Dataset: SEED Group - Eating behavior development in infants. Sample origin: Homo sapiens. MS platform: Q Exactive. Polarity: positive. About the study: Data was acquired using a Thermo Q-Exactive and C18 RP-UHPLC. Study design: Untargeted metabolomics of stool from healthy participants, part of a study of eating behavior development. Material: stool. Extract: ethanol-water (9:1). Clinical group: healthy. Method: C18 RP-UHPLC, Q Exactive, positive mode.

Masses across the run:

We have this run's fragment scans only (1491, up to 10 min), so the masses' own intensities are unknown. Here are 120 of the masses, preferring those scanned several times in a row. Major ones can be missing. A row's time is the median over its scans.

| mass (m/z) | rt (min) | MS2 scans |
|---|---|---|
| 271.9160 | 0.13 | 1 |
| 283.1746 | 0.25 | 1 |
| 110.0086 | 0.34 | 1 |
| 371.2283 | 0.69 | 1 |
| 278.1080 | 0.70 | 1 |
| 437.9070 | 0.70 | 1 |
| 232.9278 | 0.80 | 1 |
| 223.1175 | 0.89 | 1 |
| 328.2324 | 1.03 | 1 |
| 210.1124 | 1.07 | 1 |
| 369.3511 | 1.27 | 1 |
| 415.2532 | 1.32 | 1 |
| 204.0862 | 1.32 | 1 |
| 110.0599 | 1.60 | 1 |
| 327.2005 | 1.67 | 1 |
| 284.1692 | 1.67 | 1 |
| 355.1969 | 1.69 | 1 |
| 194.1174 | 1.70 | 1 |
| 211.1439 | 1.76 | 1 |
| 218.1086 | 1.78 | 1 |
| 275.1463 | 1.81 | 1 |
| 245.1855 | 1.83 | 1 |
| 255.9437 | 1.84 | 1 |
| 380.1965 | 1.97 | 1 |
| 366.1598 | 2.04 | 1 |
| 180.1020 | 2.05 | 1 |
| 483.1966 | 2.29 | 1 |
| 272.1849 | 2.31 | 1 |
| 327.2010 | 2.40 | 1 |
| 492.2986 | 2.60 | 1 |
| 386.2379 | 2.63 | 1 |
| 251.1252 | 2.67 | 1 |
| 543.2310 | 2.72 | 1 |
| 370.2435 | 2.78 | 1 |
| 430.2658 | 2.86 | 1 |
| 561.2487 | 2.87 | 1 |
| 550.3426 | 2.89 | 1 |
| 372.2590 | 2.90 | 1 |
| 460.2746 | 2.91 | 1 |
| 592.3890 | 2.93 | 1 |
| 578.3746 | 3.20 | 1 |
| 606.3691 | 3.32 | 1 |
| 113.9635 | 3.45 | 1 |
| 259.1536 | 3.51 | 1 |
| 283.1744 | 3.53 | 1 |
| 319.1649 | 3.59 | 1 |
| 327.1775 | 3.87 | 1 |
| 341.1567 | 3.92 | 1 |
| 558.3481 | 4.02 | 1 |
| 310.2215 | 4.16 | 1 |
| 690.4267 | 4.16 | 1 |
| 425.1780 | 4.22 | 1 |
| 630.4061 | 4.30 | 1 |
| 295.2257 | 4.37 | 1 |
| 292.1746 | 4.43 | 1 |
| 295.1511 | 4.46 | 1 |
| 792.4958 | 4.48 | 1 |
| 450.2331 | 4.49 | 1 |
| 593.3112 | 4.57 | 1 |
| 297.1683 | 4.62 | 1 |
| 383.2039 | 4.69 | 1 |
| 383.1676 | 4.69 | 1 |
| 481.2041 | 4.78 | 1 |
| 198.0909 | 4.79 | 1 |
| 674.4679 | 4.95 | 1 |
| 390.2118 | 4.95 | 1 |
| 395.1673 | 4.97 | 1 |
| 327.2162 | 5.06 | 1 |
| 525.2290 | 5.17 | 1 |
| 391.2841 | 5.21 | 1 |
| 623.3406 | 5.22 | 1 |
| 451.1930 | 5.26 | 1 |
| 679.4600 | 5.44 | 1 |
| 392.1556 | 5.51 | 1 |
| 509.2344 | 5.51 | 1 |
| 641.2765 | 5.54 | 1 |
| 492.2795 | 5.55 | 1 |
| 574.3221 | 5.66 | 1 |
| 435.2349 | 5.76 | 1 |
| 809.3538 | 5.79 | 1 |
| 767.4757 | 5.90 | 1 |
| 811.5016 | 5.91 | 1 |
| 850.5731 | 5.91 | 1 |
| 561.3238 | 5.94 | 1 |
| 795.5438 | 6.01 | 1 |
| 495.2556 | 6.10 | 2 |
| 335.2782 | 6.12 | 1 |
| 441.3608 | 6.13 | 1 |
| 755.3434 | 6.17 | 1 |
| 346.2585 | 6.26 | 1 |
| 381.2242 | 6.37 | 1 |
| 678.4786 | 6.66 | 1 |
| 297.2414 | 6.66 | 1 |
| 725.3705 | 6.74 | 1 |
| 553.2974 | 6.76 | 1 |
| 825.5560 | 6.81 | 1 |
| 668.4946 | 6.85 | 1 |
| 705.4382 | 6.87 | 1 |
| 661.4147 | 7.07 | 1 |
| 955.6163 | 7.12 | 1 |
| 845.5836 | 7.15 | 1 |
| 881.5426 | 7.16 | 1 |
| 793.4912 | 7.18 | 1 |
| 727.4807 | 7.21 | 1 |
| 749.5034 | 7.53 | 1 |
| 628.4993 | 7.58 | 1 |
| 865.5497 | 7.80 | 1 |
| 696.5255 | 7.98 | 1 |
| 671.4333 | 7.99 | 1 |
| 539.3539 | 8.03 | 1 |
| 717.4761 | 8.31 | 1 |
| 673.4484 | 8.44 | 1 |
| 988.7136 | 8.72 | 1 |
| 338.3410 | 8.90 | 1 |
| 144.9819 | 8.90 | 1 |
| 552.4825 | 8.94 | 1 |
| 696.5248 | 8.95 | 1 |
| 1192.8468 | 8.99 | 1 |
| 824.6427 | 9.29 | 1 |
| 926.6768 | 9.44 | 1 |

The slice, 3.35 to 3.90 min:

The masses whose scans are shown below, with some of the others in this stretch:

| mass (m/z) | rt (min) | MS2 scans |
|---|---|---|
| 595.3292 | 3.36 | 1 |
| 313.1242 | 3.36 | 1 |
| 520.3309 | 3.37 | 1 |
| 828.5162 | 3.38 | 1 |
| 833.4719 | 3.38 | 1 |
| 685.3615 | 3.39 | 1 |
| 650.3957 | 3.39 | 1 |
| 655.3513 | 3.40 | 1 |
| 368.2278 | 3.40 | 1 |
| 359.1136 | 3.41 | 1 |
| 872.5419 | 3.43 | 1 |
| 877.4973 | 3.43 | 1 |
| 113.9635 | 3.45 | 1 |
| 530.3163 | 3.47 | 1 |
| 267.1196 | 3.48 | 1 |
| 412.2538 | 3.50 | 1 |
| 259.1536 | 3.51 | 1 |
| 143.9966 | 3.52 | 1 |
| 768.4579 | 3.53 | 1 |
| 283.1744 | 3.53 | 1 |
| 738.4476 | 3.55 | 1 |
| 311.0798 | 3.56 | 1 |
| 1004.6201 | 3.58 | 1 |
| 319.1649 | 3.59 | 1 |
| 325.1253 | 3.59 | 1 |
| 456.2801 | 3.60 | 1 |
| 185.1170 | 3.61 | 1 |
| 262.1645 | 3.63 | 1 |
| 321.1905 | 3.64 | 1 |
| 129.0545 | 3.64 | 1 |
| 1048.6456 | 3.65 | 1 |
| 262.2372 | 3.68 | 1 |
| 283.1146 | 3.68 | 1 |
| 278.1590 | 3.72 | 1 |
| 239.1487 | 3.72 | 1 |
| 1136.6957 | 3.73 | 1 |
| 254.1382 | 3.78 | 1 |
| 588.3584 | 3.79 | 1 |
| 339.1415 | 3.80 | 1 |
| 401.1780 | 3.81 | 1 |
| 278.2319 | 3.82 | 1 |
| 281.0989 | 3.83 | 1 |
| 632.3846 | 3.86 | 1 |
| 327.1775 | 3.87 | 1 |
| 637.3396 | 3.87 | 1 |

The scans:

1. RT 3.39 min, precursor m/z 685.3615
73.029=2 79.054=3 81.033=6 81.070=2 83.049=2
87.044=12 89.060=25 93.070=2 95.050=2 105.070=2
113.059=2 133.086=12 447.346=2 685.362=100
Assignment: Best ion formula, uncertain: C29H58NaO16+. Another ion of the same compound would help confirm this.
Peak formulas, by exact mass:
m/z 73.029 C3H5O2+
m/z 79.054 C6H7+
m/z 81.033 C5H5O+
m/z 81.070 C6H9+
m/z 83.049 C5H7O+
m/z 87.044 C4H7O2+
m/z 89.060 C4H9O2+
m/z 93.070 C7H9+
m/z 95.050 C6H7O+
m/z 105.070 C8H9+
m/z 113.059 C6H9O2+
m/z 685.362 precursor

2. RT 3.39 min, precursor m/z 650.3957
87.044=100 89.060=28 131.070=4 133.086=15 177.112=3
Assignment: Likely CC(=O)OCCOCCOCCOCCOCCOCCOCCOCCOCCOCCOCCOCCOCCO (C28H56O15, [M+NH4]+).
Peak formulas, by exact mass:
m/z 87.044 C4H7O2+
m/z 89.060 C4H9O2+
m/z 131.070 C6H11O3+
Structure candidates for C28H56O15 [M+NH4]+, most likely first:
CC(=O)OCCOCCOCCOCCOCCOCCOCCOCCOCCOCCOCCOCCOCCO, p=0.75
something else, p=0.25

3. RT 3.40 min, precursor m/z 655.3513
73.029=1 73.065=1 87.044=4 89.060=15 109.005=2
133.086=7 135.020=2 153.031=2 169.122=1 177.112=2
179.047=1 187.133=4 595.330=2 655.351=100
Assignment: Appears at about the same time as scan 2, and together they fit one molecule, C28H56O15, as [M+NH4]+ there and [M+Na]+ here. So this ion is probably C28H56NaO15+.
Peak formulas, by exact mass:
m/z 73.029 C3H5O2+
m/z 73.065 C4H9O+
m/z 87.044 C4H7O2+
m/z 89.060 C4H9O2+
m/z 169.122 C10H17O2+
m/z 177.112 C8H17O4+
m/z 187.133 C10H19O3+
m/z 595.330 C26H52NaO13+
m/z 655.351 precursor

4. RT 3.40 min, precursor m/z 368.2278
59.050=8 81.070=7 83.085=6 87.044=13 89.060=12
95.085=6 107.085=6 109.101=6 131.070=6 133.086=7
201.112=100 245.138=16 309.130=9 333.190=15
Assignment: C16H34NO8+; most likely C16H30O8 as [M+NH4]+. No structure assigned.
Peak formulas, by exact mass:
m/z 59.050 C3H7O+
m/z 81.070 C6H9+
m/z 83.085 C6H11+
m/z 87.044 C4H7O2+
m/z 89.060 C4H9O2+
m/z 95.085 C7H11+
m/z 107.085 C8H11+
m/z 109.101 C8H13+
m/z 131.070 C6H11O3+
m/z 201.112 C10H17O4+
m/z 333.190 C16H29O7+
Structure candidates for C16H30O8 [M+NH4]+, most likely first:
O=C(O)CCCCCCC(=O)OCCOCCOCCOCCO, p=0.48
O=C(CCCCCCC(=O)OCCOCCO)OCCOCCO (in silico), p=0.05
something else, p=0.47

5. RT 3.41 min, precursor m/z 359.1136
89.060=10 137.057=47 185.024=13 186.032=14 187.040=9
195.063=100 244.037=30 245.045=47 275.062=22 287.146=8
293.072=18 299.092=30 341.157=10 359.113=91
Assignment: Precursor loses C2H4O2 to 299.092. Small ions: 89.060 C4H9O2+. Candidate ion formulas, none certain: C20H15N4O3+, score 0.24.

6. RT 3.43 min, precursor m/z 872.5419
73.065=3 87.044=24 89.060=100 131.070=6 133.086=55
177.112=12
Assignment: Likely OCCOCCOCCOCCOCCOCCOCCOCCOCCOCCOCCOCCOCCOCCOCCOCCOCCOCCOCCO (C38H78O20, [M+NH4]+).
Peak formulas, by exact mass:
m/z 87.044 C4H7O2+
m/z 89.060 C4H9O2+ (*CCOCCO)
m/z 131.070 C6H11O3+
m/z 177.112 C8H17O4+ (*CCOCCOCCOCCO)
Structure candidates for C38H78O20 [M+NH4]+, most likely first:
OCCOCCOCCOCCOCCOCCOCCOCCOCCOCCOCCOCCOCCOCCOCCOCCOCCOCCOCCO, p=0.73
something else, p=0.27

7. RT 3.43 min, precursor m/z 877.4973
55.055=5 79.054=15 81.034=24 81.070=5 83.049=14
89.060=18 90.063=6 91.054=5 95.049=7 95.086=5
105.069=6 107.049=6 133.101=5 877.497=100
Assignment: Comes out with scan 6, and the two masses fit one molecule, C38H78O20, as [M+NH4]+ there and [M+Na]+ here. [M+Na]+ of C38H78O20; best candidate, uncertain: OCCOCCOCCOCCOCCOCCOCCOCCOCCOCCOCCOCCOCCOCCOCCOCCOCCOCCOCCO. Another ion of the same compound would help confirm this.
Peak formulas, by exact mass:
m/z 55.055 C4H7+
m/z 79.054 C6H7+
m/z 81.034 C5H5O+
m/z 81.070 C6H9+
m/z 83.049 C5H7O+
m/z 89.060 C4H9O2+
m/z 91.054 C7H7+
m/z 95.049 C6H7O+
m/z 95.086 C7H11+
m/z 105.069 C8H9+
m/z 107.049 C7H7O+
m/z 877.497 precursor

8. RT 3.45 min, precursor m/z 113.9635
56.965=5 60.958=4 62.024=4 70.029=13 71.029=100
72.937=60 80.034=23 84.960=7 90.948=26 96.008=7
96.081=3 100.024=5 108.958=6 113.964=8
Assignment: Unassigned.

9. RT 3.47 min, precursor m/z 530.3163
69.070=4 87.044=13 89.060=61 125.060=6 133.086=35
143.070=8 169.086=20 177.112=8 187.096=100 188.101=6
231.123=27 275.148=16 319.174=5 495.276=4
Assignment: C23H48NO12+; most likely C23H44O12 as [M+NH4]+. No structure assigned.
Peak formulas, by exact mass:
m/z 69.070 C5H9+
m/z 87.044 C4H7O2+
m/z 89.060 C4H9O2+
m/z 125.060 C7H9O2+
m/z 143.070 C7H11O3+
m/z 169.086 C9H13O3+
m/z 177.112 C8H17O4+
m/z 187.096 C9H15O4+
m/z 231.123 C11H19O5+
m/z 275.148 C13H23O6+
Structure candidates for C23H44O12 [M+NH4]+, most likely first:
O=C(O)CCCCCC(=O)OCCOCCOCCOCCOCCOCCOCCOCCO (in silico), p=0.16
something else, p=0.84

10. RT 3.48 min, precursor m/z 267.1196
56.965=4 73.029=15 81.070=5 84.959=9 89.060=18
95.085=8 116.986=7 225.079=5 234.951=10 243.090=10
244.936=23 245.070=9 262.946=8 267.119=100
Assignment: Small ions: 95.085 C7H11+, 89.060 C4H9O2+, 81.070 C6H9+, 73.029 C3H5O2+.

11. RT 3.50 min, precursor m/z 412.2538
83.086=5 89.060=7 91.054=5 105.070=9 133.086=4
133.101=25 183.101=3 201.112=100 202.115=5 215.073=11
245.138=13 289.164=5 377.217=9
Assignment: C18H38NO9+; most likely C18H34O9 as [M+NH4]+. No structure assigned.
Peak formulas, by exact mass:
m/z 83.086 C6H11+
m/z 89.060 C4H9O2+
m/z 91.054 C7H7+
m/z 105.070 C8H9+
m/z 201.112 C10H17O4+
m/z 377.217 C18H33O8+
Structure candidates for C18H34O9 [M+NH4]+, most likely first:
O=C(O)CCCCCCC(=O)OCCOCCOCCOCCOCCO (in silico), p=0.15
something else, p=0.85

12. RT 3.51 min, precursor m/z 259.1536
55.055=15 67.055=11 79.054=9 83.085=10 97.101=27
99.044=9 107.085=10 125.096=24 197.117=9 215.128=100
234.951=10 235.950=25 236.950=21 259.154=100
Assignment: C13H23O5+; most likely C13H22O5 as [M+H]+. No structure assigned.
Peak formulas, by exact mass:
m/z 55.055 C4H7+
m/z 67.055 C5H7+
m/z 79.054 C6H7+
m/z 83.085 C6H11+
m/z 97.101 C7H13+
m/z 99.044 C5H7O2+
m/z 107.085 C8H11+
m/z 125.096 C8H13O+
m/z 197.117 C11H17O3+
m/z 215.128 C11H19O4+
m/z 259.154 precursor
Structure candidates, most likely first:
1,4,7-trioxacyclohexadecane-8,16-dione, O=C1CCCCCCCC(=O)OCCOCCO1 as [M+H]+, p=0.37
bis(2-hydroxyethyl) nonanedioate, O=C(CCCCCCCC(=O)OCCO)OCCO as [M+H-H2O]+, p=0.06
something else, p=0.57

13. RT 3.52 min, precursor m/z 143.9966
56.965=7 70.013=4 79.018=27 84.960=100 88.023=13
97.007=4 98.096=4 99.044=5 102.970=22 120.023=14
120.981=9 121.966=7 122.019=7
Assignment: Reads as inorganic or metal-containing ion. This scan alone may not settle the call.

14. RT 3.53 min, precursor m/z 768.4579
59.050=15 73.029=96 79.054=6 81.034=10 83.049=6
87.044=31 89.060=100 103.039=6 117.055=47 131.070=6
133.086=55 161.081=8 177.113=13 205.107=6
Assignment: C33H70NO18+; most likely C33H66O18 as [M+NH4]+. No structure assigned.
Peak formulas, by exact mass:
m/z 59.050 C3H7O+
m/z 73.029 C3H5O2+
m/z 79.054 C6H7+
m/z 81.034 C5H5O+
m/z 83.049 C5H7O+
m/z 87.044 C4H7O2+
m/z 89.060 C4H9O2+
m/z 103.039 C4H7O3+
m/z 117.055 C5H9O3+
m/z 131.070 C6H11O3+
m/z 161.081 C7H13O4+
m/z 177.113 C8H17O4+
m/z 205.107 C9H17O5+
Structure candidates for C33H66O18 [M+NH4]+, most likely first:
O=C(O)CCOCCOCCOCCOCCOCCOCCOCCOCCOCCOCCOCCOCCOCCOCCOCCO, p=0.20
COC(=O)COCCOCCOCCOCCOCCOCCOCCOCCOCCOCCOCCOCCOCCOCCOCCO, p=0.11
O=COCCOCCOCCOCCOCCOCCOCCOCCOCCOCCOCCOCCOCCOCCOCCOCCO (in silico), p=0.09
something else, p=0.60

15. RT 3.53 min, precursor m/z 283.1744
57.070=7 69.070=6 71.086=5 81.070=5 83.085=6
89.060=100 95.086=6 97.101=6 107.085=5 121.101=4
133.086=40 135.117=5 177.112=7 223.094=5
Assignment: [M+H]+ of C12H26O7; probably Hexaethylene glycol, OCCOCCOCCOCCOCCOCCO or a near isomer.
Peak formulas, by exact mass:
m/z 57.070 C4H9+
m/z 69.070 C5H9+
m/z 71.086 C5H11+
m/z 81.070 C6H9+
m/z 83.085 C6H11+
m/z 89.060 C4H9O2+
m/z 95.086 C7H11+
m/z 97.101 C7H13+
m/z 107.085 C8H11+
m/z 121.101 C9H13+
m/z 135.117 C10H15+
m/z 177.112 C8H17O4+
Structure candidates for C12H26O7 [M+H]+, most likely first:
Hexaethylene glycol, OCCOCCOCCOCCOCCOCCO, p=0.43
something else, p=0.57

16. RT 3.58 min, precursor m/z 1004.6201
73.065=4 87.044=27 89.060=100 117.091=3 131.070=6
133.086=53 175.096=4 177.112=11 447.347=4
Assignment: Likely OCCOCCOCCOCCOCCOCCOCCOCCOCCOCCOCCOCCOCCOCCOCCOCCOCCOCCOCCOCCOCCOCCO (C44H90O23, [M+NH4]+).
Peak formulas, by exact mass:
m/z 87.044 C4H7O2+
m/z 89.060 C4H9O2+ (*CCOCCO)
m/z 131.070 C6H11O3+
m/z 177.112 C8H17O4+ (*CCOCCOCCOCCO)
Structure candidates for C44H90O23 [M+NH4]+, most likely first:
OCCOCCOCCOCCOCCOCCOCCOCCOCCOCCOCCOCCOCCOCCOCCOCCOCCOCCOCCOCCOCCOCCO, p=0.75
something else, p=0.25

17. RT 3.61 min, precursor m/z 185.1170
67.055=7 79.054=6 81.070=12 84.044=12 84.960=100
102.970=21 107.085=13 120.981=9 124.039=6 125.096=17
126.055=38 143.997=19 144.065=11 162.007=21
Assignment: C10H17O3+; most likely C10H16O3 as [M+H]+. No structure assigned. Much of the strong signal is not assigned to this ion.

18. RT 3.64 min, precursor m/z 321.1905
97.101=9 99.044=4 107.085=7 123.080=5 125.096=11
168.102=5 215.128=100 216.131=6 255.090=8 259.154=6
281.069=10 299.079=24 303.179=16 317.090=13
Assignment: C15H29O7+; most likely C15H28O7 as [M+H]+. No structure assigned.
Peak formulas, by exact mass:
m/z 97.101 C7H13+
m/z 99.044 C5H7O2+
m/z 107.085 C8H11+
m/z 123.080 C8H11O+
m/z 125.096 C8H13O+
m/z 215.128 C11H19O4+
m/z 259.154 C13H23O5+
m/z 303.179 C15H27O6+
Structure candidates for C15H28O7 [M+H]+, most likely first:
O=C(O)CCCCCCCC(=O)OCCOCCOCCO (in silico), p=0.12
O=C(CCCCCCCC(=O)OCCOCCO)OCCO (in silico), p=0.08
something else, p=0.80

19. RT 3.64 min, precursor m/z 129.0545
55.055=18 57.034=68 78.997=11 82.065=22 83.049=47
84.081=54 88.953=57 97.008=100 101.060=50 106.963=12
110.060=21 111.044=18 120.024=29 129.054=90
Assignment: Precursor loses H2O to 111.044, CO to 101.060, CH2O2 to 83.049, C2H2O3 to 55.055. Small ions: 57.034 C3H5O+, 55.055 C4H7+.

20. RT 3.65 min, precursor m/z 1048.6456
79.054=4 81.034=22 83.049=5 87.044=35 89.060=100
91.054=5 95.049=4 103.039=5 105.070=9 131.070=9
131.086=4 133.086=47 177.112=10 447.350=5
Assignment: [M+NH4]+ of C46H94O24; best candidate, uncertain: OCCOCCOCCOCCOCCOCCOCCOCCOCCOCCOCCOCCOCCOCCOCCOCCOCCOCCOCCOCCOCCOCCOCCO. This scan alone may not settle the call.
Peak formulas, by exact mass:
m/z 79.054 C6H7+
m/z 81.034 C5H5O+
m/z 83.049 C5H7O+
m/z 87.044 C4H7O2+
m/z 89.060 C4H9O2+
m/z 91.054 C7H7+
m/z 95.049 C6H7O+
m/z 103.039 C4H7O3+
m/z 105.070 C8H9+
m/z 131.070 C6H11O3+
m/z 131.086 C10H11+
m/z 177.112 C8H17O4+
Structure candidates for C46H94O24 [M+NH4]+, most likely first:
OCCOCCOCCOCCOCCOCCOCCOCCOCCOCCOCCOCCOCCOCCOCCOCCOCCOCCOCCOCCOCCOCCOCCO, p=0.61
something else, p=0.39

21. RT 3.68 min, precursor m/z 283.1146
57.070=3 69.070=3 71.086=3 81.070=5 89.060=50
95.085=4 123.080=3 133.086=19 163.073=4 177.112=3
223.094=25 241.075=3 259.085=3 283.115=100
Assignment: C12H20NaO6+; most likely C12H20O6 as [M+Na]+. No structure assigned.
Peak formulas, by exact mass:
m/z 57.070 C4H9+
m/z 69.070 C5H9+
m/z 71.086 C5H11+
m/z 81.070 C6H9+
m/z 89.060 C4H9O2+
m/z 95.085 C7H11+
m/z 123.080 C8H11O+
m/z 163.073 C8H12NaO2+
m/z 177.112 C8H17O4+
m/z 223.094 C10H16NaO4+
m/z 283.115 precursor

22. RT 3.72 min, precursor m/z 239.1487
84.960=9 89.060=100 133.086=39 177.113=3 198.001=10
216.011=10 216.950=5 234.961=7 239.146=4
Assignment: Likely pentaethylene glycol, OCCOCCOCCOCCOCCO (C10H22O6, [M+H]+).
Peak formulas, by exact mass:
m/z 89.060 C4H9O2+ (*CCOCCO)
m/z 239.146 precursor
Structure candidates for C10H22O6 [M+H]+, most likely first:
pentaethylene glycol, OCCOCCOCCOCCOCCO, p=0.87
something else, p=0.13

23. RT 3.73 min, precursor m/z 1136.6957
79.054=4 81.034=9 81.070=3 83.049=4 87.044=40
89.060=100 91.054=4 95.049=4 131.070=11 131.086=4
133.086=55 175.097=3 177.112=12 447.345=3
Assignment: [M+NH4]+ of C50H102O26; best candidate, uncertain: OCCOCCOCCOCCOCCOCCOCCOCCOCCOCCOCCOCCOCCOCCOCCOCCOCCOCCOCCOCCOCCOCCOCCOCCOCCO.
Peak formulas, by exact mass:
m/z 81.034 C5H5O+
m/z 87.044 C4H7O2+
m/z 89.060 C4H9O2+
m/z 95.049 C6H7O+
m/z 131.070 C6H11O3+
m/z 177.112 C8H17O4+
Structure candidates for C50H102O26 [M+NH4]+, most likely first:
OCCOCCOCCOCCOCCOCCOCCOCCOCCOCCOCCOCCOCCOCCOCCOCCOCCOCCOCCOCCOCCOCCOCCOCCOCCO, p=0.65
something else, p=0.35

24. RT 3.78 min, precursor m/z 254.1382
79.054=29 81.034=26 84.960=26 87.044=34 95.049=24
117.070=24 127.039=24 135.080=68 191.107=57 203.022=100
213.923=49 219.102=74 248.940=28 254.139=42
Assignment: C13H20NO4+; most likely C13H16O4 as [M+NH4]+. No structure assigned.
Peak formulas, by exact mass:
m/z 79.054 C6H7+
m/z 81.034 C5H5O+
m/z 87.044 C4H7O2+
m/z 95.049 C6H7O+
m/z 117.070 C9H9+
m/z 127.039 C6H7O3+
m/z 135.080 C9H11O+
m/z 191.107 C12H15O2+
m/z 219.102 C13H15O3+
m/z 254.139 precursor

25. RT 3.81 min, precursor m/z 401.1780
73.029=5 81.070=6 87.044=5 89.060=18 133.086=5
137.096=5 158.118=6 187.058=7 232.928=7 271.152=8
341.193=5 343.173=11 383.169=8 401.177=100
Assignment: C17H30NaO9+; most likely C17H30O9 as [M+Na]+. No structure assigned.
Peak formulas, by exact mass:
m/z 73.029 C3H5O2+
m/z 81.070 C6H9+
m/z 87.044 C4H7O2+
m/z 89.060 C4H9O2+
m/z 137.096 C9H13O+
m/z 187.058 C6H12NaO5+
m/z 343.173 C15H28NaO7+
m/z 383.169 C17H28NaO8+
m/z 401.177 precursor

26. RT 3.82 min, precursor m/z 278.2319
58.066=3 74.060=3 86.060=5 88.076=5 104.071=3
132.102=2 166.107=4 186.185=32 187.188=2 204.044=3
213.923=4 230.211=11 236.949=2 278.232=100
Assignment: C14H32NO4+; most likely C14H31NO4 as [M+H]+. No structure assigned.
Peak formulas, by exact mass:
m/z 58.066 C3H8N+
m/z 74.060 C3H8NO+
m/z 86.060 C4H8NO+
m/z 88.076 C4H10NO+
m/z 104.071 C4H10NO2+
m/z 132.102 C6H14NO2+
m/z 166.107 C6H16NO4+
m/z 186.185 C11H24NO+
m/z 230.211 C13H28NO2+
m/z 278.232 precursor
Structure candidates for C14H31NO4 [M+H]+, most likely first:
CCCCCCCC[N+]([O-])(CCO)CCOCCO (in silico), p=0.18
3-[2,3-dihydroxypropyl(octyl)amino]propane-1,2-diol, CCCCCCCCN(CC(O)CO)CC(O)CO, p=0.04
something else, p=0.78

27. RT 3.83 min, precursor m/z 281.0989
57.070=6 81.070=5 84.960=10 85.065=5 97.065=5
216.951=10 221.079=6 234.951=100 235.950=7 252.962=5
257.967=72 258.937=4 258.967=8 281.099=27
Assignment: Best ion formula, uncertain: C12H18NaO6+. This scan alone may not settle the call. Much of the strong signal is not assigned to this ion.

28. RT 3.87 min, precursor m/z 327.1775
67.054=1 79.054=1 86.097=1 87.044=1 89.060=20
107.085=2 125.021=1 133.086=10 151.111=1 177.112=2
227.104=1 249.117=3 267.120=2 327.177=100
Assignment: C15H28NaO6+; most likely C15H28O6 as [M+Na]+. No structure assigned. This scan alone may not settle the call.
Peak formulas, by exact mass:
m/z 67.054 C5H7+
m/z 79.054 C6H7+
m/z 87.044 C4H7O2+
m/z 89.060 C4H9O2+
m/z 107.085 C8H11+
m/z 125.021 C4H6NaO3+
m/z 177.112 C8H17O4+
m/z 267.120 C12H20NaO5+
m/z 327.177 precursor

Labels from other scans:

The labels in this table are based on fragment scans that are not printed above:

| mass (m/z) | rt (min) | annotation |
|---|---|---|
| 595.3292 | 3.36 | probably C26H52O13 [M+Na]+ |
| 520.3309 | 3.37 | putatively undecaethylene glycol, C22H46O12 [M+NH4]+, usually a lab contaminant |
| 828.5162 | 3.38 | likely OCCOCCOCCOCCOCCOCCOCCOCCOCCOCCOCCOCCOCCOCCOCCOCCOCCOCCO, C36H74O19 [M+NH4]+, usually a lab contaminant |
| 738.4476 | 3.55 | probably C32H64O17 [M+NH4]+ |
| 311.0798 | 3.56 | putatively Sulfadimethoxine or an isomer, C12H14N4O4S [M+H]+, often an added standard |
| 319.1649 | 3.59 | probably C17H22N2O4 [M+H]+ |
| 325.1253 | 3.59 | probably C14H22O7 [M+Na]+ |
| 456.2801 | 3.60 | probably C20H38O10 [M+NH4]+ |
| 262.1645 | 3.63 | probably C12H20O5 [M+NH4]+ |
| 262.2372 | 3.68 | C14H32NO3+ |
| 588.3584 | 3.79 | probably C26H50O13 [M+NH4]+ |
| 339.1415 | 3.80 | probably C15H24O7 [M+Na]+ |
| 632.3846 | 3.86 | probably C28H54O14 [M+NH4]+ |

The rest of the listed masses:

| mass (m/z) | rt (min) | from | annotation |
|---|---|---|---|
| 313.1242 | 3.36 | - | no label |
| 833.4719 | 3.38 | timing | probably [M+Na]+ of the molecule that gives 828.5162 (C36H74O19), usually a lab contaminant |
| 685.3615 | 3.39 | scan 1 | tentatively C29H58NaO16+ |
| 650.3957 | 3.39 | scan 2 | likely CC(=O)OCCOCCOCCOCCOCCOCCOCCOCCOCCOCCOCCOCCOCCO, C28H56O15 [M+NH4]+, usually a lab contaminant |
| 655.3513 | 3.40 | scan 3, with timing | probably [M+Na]+ of the molecule that gives 650.3957 (C28H56O15), usually a lab contaminant |
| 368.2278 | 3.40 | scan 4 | probably C16H30O8 [M+NH4]+ |
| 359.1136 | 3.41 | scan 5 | no label |
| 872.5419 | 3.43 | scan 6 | likely OCCOCCOCCOCCOCCOCCOCCOCCOCCOCCOCCOCCOCCOCCOCCOCCOCCOCCOCCO, C38H78O20 [M+NH4]+, usually a lab contaminant |
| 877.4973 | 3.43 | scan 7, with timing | probably [M+Na]+ of the molecule that gives 872.5419 (C38H78O20), usually a lab contaminant |
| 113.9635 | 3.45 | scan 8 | no label |
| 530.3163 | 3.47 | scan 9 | probably C23H44O12 [M+NH4]+ |
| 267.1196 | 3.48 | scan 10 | no label |
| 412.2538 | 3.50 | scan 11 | probably C18H34O9 [M+NH4]+ |
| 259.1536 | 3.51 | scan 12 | probably C13H22O5 [M+H]+ |
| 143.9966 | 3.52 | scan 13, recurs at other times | probably an inorganic or metal-containing ion (perhaps background, or a peak's tail) |
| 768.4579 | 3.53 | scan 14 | probably C33H66O18 [M+NH4]+ |
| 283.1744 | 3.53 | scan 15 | likely Hexaethylene glycol or an isomer, C12H26O7 [M+H]+, usually a lab contaminant |
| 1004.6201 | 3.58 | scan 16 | likely OCCOCCOCCOCCOCCOCCOCCOCCOCCOCCOCCOCCOCCOCCOCCOCCOCCOCCOCCOCCOCCOCCO, C44H90O23 [M+NH4]+, usually a lab contaminant |
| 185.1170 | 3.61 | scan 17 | probably C10H16O3 [M+H]+ (the spectrum may be mixed) |
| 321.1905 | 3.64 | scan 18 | probably C15H28O7 [M+H]+ |
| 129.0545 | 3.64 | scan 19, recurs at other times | no label (perhaps background, or a peak's tail) |
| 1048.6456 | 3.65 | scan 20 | tentatively OCCOCCOCCOCCOCCOCCOCCOCCOCCOCCOCCOCCOCCOCCOCCOCCOCCOCCOCCOCCOCCOCCOCCO, C46H94O24 [M+NH4]+, usually a lab contaminant |
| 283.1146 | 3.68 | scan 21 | probably C12H20O6 [M+Na]+ |
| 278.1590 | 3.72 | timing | probably [M+NH4]+ of the molecule that gives 283.1146 (C12H20O6) |
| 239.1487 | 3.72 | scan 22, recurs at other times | likely pentaethylene glycol, C10H22O6 [M+H]+, usually a lab contaminant (perhaps background, or a peak's tail) |
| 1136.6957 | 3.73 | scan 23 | tentatively OCCOCCOCCOCCOCCOCCOCCOCCOCCOCCOCCOCCOCCOCCOCCOCCOCCOCCOCCOCCOCCOCCOCCOCCOCCO, C50H102O26 [M+NH4]+, usually a lab contaminant |
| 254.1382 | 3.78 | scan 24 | probably C13H16O4 [M+NH4]+ |
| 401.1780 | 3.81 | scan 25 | probably C17H30O9 [M+Na]+ |
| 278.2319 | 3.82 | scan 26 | probably C14H31NO4 [M+H]+ |
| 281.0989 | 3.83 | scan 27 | tentatively C12H18NaO6+ (the spectrum may be mixed) |
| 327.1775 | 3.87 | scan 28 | probably C15H28O6 [M+Na]+ |
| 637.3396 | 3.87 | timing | probably [M+Na]+ of the molecule that gives 632.3846 (C28H54O14) |

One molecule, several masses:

- At 3.38 min, 2 masses probably come from one molecule, likely OCCOCCOCCOCCOCCOCCOCCOCCOCCOCCOCCOCCOCCOCCOCCOCCOCCOCCO (C36H74O19), usually a lab contaminant: 828.5162 [M+NH4]+ and 833.4719 [M+Na]+.
- At 3.39 min, 2 masses probably come from one molecule, likely CC(=O)OCCOCCOCCOCCOCCOCCOCCOCCOCCOCCOCCOCCOCCO (C28H56O15), usually a lab contaminant: 650.3957 [M+NH4]+ and 655.3513 [M+Na]+.
- At 3.43 min, 2 masses probably come from one molecule, likely OCCOCCOCCOCCOCCOCCOCCOCCOCCOCCOCCOCCOCCOCCOCCOCCOCCOCCOCCO (C38H78O20), usually a lab contaminant: 872.5419 [M+NH4]+ and 877.4973 [M+Na]+.
- At 3.68 min, 2 masses probably come from one molecule, C12H20O6: 283.1146 [M+Na]+ and 278.1590 [M+NH4]+.
- At 3.86 min, 2 masses probably come from one molecule, C28H54O14: 632.3846 [M+NH4]+ and 637.3396 [M+Na]+.